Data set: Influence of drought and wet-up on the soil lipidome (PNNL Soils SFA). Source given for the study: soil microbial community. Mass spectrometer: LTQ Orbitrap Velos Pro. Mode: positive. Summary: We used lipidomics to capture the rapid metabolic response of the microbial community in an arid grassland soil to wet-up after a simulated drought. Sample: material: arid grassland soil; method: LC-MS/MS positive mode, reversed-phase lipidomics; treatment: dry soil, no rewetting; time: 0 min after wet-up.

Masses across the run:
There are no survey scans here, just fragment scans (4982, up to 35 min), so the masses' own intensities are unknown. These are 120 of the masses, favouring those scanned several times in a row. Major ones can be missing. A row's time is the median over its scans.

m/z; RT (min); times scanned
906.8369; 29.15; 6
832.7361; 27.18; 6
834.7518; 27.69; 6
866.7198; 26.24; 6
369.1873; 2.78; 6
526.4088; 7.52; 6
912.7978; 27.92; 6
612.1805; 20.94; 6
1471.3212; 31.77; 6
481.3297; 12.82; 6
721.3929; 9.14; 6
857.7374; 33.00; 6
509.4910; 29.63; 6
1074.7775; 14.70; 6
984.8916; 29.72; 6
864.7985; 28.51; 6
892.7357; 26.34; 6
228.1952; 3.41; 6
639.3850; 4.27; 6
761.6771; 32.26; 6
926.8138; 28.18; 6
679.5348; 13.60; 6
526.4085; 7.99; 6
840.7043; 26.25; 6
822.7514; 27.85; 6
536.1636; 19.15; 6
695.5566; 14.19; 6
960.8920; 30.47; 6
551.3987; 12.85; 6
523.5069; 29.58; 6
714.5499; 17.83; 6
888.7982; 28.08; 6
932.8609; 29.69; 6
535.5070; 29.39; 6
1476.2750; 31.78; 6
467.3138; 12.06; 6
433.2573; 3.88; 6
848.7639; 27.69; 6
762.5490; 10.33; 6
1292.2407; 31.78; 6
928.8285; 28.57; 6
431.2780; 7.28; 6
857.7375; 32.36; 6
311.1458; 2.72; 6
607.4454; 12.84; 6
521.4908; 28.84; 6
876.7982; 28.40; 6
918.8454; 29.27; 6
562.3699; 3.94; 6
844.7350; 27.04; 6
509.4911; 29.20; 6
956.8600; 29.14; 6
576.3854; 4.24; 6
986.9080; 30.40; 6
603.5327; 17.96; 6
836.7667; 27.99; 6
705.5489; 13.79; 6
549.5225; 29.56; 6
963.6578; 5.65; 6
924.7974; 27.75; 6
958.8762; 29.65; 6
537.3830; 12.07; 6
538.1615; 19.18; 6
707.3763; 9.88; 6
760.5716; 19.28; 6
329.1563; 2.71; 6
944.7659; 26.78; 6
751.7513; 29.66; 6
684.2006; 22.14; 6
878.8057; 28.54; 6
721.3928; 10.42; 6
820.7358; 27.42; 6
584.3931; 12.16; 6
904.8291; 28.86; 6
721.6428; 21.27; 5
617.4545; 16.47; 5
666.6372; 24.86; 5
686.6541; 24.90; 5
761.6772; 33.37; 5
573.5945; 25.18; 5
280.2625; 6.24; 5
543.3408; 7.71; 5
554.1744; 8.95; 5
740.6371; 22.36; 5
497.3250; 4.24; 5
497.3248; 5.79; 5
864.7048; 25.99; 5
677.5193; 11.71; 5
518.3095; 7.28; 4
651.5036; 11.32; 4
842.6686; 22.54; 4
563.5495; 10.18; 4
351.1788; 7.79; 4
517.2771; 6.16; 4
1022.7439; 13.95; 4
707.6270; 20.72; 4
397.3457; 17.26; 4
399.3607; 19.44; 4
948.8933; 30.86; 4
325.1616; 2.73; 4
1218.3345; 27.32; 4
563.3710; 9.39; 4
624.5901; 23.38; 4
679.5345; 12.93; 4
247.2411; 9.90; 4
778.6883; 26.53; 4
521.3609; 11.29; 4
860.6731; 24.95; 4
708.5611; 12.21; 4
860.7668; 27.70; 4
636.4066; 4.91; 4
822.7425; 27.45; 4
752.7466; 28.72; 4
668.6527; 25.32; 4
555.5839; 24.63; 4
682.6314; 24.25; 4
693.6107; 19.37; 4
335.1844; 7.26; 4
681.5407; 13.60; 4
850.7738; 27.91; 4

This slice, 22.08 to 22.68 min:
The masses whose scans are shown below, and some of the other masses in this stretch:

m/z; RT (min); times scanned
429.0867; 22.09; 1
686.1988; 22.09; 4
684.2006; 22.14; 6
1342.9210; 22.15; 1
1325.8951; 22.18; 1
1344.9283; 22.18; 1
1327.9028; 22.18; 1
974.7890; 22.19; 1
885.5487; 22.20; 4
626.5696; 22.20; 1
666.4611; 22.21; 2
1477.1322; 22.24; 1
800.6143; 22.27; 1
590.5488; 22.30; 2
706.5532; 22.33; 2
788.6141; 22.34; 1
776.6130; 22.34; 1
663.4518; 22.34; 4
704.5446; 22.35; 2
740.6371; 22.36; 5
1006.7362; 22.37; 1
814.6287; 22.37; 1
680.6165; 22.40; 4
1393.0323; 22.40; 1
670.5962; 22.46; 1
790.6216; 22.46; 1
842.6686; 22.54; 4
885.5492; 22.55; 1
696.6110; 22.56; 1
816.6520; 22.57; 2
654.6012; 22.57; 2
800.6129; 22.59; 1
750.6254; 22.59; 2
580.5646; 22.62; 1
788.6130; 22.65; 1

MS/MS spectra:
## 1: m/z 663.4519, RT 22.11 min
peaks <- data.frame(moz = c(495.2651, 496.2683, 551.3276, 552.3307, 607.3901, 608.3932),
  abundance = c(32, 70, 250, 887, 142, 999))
Likely formula C42H63O4P ([M+H]+, ion C42H64O4P+).

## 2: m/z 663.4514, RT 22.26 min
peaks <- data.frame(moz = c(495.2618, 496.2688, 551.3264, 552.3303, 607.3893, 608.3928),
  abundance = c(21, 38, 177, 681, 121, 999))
Likely formula C42H63O4P ([M+H]+, ion C42H64O4P+).

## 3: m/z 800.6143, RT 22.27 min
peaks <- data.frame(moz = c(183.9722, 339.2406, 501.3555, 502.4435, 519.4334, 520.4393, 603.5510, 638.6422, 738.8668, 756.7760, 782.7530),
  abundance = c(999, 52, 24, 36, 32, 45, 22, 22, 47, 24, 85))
Best ion formula, uncertain: C45H87NO8P+. This scan alone may not settle the call. Some main peaks are unassigned, so the spectrum may be mixed.

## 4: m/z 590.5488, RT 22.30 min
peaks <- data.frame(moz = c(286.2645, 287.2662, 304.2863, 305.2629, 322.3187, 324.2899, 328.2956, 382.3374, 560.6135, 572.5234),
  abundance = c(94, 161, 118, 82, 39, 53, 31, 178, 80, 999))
Composition C38H72NO3+; not identified further. This scan alone may not settle the call. Some main peaks are unassigned, so the spectrum may be mixed.

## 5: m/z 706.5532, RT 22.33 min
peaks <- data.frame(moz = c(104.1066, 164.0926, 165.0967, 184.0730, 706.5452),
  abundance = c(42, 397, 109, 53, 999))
By mass alone: 164.0926 C7H10N5+, 104.1066 C5H14NO+. Formula: undetermined. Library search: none.

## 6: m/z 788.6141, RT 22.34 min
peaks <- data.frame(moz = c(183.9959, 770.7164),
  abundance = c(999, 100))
Best ion formula, uncertain: C44H87NO8P+.

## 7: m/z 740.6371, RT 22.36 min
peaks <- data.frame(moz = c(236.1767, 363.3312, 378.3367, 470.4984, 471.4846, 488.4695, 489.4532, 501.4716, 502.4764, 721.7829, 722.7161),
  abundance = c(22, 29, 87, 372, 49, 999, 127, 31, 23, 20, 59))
Composition C44H86NO7+; not identified further. This scan alone may not settle the call.

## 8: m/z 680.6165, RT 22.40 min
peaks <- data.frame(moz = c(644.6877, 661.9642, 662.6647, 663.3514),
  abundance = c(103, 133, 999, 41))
Reads as inorganic or metal-containing ion.

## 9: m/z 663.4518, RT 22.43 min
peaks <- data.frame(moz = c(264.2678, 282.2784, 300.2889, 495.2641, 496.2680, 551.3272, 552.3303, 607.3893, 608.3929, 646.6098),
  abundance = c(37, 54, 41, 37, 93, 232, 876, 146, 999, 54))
Likely formula C42H63O4P ([M+H]+, ion C42H64O4P+).

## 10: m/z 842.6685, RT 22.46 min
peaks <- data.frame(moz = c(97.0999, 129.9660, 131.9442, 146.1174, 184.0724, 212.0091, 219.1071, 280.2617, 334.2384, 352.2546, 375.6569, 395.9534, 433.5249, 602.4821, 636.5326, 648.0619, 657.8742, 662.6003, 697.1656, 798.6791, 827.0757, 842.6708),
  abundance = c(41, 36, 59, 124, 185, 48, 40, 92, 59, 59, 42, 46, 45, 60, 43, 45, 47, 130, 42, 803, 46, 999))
Likely formula C48H91NO10 ([M+H]+, ion C48H92NO10+).
Peak assignments:
97.0999 C7H13+
146.1174 C7H16NO2+
280.2617 C18H34NO+
662.6003 C46H78O2+•
798.6791 C47H92NO8+ (CO2 lost)
842.6708 C48H92NO10+ precursor

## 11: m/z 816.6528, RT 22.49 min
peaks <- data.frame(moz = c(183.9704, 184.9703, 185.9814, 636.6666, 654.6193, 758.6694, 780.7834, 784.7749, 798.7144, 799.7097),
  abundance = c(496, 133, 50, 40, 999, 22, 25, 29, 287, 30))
Best ion formula, uncertain: C46H90NO10+. This scan alone may not settle the call.

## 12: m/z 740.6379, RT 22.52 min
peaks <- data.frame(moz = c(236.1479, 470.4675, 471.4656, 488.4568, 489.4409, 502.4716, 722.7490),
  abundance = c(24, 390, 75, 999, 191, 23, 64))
Composition C44H86NO7+; not identified further. Likely class: Glycerolipids. This scan alone may not settle the call.
Peak assignments:
488.4568 C33H60O2+•

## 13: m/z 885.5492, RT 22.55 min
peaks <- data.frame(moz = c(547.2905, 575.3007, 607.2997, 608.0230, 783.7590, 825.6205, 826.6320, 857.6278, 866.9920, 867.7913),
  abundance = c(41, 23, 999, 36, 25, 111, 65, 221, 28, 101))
[M+H]+ of C55H72N4O6; a weak lead is Pheophytin-b, C=Cc1c(C)c2cc3nc(c4c5[nH]c(cc6nc(cc1[nH]2)C(C=O)=C6CC)c(C)c5C(=O)C4C(=O)OC)C(CCC(=O)OCC=C(C)CCCC(C)CCCC(C)CCCC(C)C)C3C or something close to it. Likely class: Tetrapyrroles and derivatives. This scan alone may not settle the call.
Peak assignments:
547.2905 C31H39N4O5+
607.2997 C37H41N3O5+•

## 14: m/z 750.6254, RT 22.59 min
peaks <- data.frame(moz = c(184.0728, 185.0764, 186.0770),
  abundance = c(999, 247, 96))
Best ion formula, uncertain: C42H87NO7P+. What was isolated is the M+2 isotope of that ion.

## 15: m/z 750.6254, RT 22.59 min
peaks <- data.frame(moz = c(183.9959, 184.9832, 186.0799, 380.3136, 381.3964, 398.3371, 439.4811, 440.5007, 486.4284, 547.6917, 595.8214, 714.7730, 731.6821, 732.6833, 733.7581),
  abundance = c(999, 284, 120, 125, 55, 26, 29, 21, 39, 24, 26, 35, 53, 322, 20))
Best ion formula, uncertain: C42H87NO7P+. What was isolated is the M+2 isotope of that ion.

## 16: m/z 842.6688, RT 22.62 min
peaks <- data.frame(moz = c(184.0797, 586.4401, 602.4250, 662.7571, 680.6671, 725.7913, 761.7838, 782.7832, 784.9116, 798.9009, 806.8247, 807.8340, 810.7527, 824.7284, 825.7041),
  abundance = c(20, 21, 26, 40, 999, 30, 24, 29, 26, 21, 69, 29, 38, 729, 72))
Likely formula C48H91NO10 ([M+H]+, ion C48H92NO10+). This scan alone may not settle the call.

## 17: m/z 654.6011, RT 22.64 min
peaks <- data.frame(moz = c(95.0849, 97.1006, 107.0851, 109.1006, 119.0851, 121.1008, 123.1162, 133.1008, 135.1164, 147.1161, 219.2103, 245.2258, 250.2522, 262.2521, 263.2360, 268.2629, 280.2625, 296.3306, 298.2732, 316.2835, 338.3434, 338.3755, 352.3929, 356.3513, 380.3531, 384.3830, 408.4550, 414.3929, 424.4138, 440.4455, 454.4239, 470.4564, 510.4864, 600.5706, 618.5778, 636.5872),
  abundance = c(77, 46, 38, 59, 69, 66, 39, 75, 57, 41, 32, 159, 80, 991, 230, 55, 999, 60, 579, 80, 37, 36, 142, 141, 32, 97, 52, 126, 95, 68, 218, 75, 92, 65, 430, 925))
Likely formula C40H79NO5 ([M+H]+, ion C40H80NO5+). Likely class: Sphingolipids.
Peak assignments:
95.0849 C7H11+
97.1006 C7H13+
109.1006 C8H13+
119.0851 C9H11+
121.1008 C9H13+
133.1008 C10H13+
135.1164 C10H15+
147.1161 C11H15+
245.2258 C18H29+
250.2522 C17H32N+
262.2521 C18H32N+
263.2360 C18H31O+
268.2629 C17H34NO+
280.2625 C18H34NO+
296.3306 C20H42N+
298.2732 C18H36NO2+
316.2835 C18H38NO3+
352.3929 C24H50N+
356.3513 C22H46NO2+
384.3830 C24H50NO2+
408.4550 C28H58N+
414.3929 C25H52NO3+
424.4138 C27H54NO2+
440.4455 C28H58NO2+
454.4239 C28H56NO3+
470.4564 C29H60NO3+
510.4864 C32H64NO3+
600.5706 C40H74NO2+ (3 H2O lost)
618.5778 C40H76NO3+ (2 H2O lost)

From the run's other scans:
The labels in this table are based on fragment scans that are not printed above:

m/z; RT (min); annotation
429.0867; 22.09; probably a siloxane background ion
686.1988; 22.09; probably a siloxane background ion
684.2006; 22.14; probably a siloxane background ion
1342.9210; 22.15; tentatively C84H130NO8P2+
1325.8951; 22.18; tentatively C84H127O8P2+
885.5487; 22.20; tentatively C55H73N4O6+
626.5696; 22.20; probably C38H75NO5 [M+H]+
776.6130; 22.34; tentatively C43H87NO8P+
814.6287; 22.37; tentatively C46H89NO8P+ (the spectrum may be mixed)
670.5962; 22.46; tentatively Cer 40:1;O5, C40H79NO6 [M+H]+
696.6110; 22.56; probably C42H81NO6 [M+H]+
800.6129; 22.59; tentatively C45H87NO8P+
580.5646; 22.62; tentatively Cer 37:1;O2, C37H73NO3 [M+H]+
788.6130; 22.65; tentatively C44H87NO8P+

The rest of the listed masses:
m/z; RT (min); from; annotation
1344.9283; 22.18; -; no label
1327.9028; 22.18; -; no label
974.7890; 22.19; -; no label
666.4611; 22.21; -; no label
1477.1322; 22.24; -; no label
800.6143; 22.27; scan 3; tentatively C45H87NO8P+ (the spectrum may be mixed)
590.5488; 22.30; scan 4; probably C38H72NO3+ (the spectrum may be mixed)
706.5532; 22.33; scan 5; no label
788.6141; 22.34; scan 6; tentatively C44H87NO8P+
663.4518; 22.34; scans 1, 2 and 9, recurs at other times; probably C42H63O4P [M+H]+ (perhaps background, or a peak's tail)
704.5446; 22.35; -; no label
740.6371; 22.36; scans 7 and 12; probably C44H86NO7+
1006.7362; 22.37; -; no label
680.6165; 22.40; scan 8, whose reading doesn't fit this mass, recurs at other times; no label (perhaps background, or a peak's tail)
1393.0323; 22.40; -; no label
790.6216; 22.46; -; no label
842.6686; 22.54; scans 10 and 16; probably C48H91NO10 [M+H]+
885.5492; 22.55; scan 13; tentatively Pheophytin-b or an isomer, C55H72N4O6 [M+H]+
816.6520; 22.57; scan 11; tentatively C46H90NO10+
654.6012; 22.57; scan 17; probably C40H79NO5 [M+H]+
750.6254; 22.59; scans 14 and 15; perhaps an isotope peak of C42H87NO7P+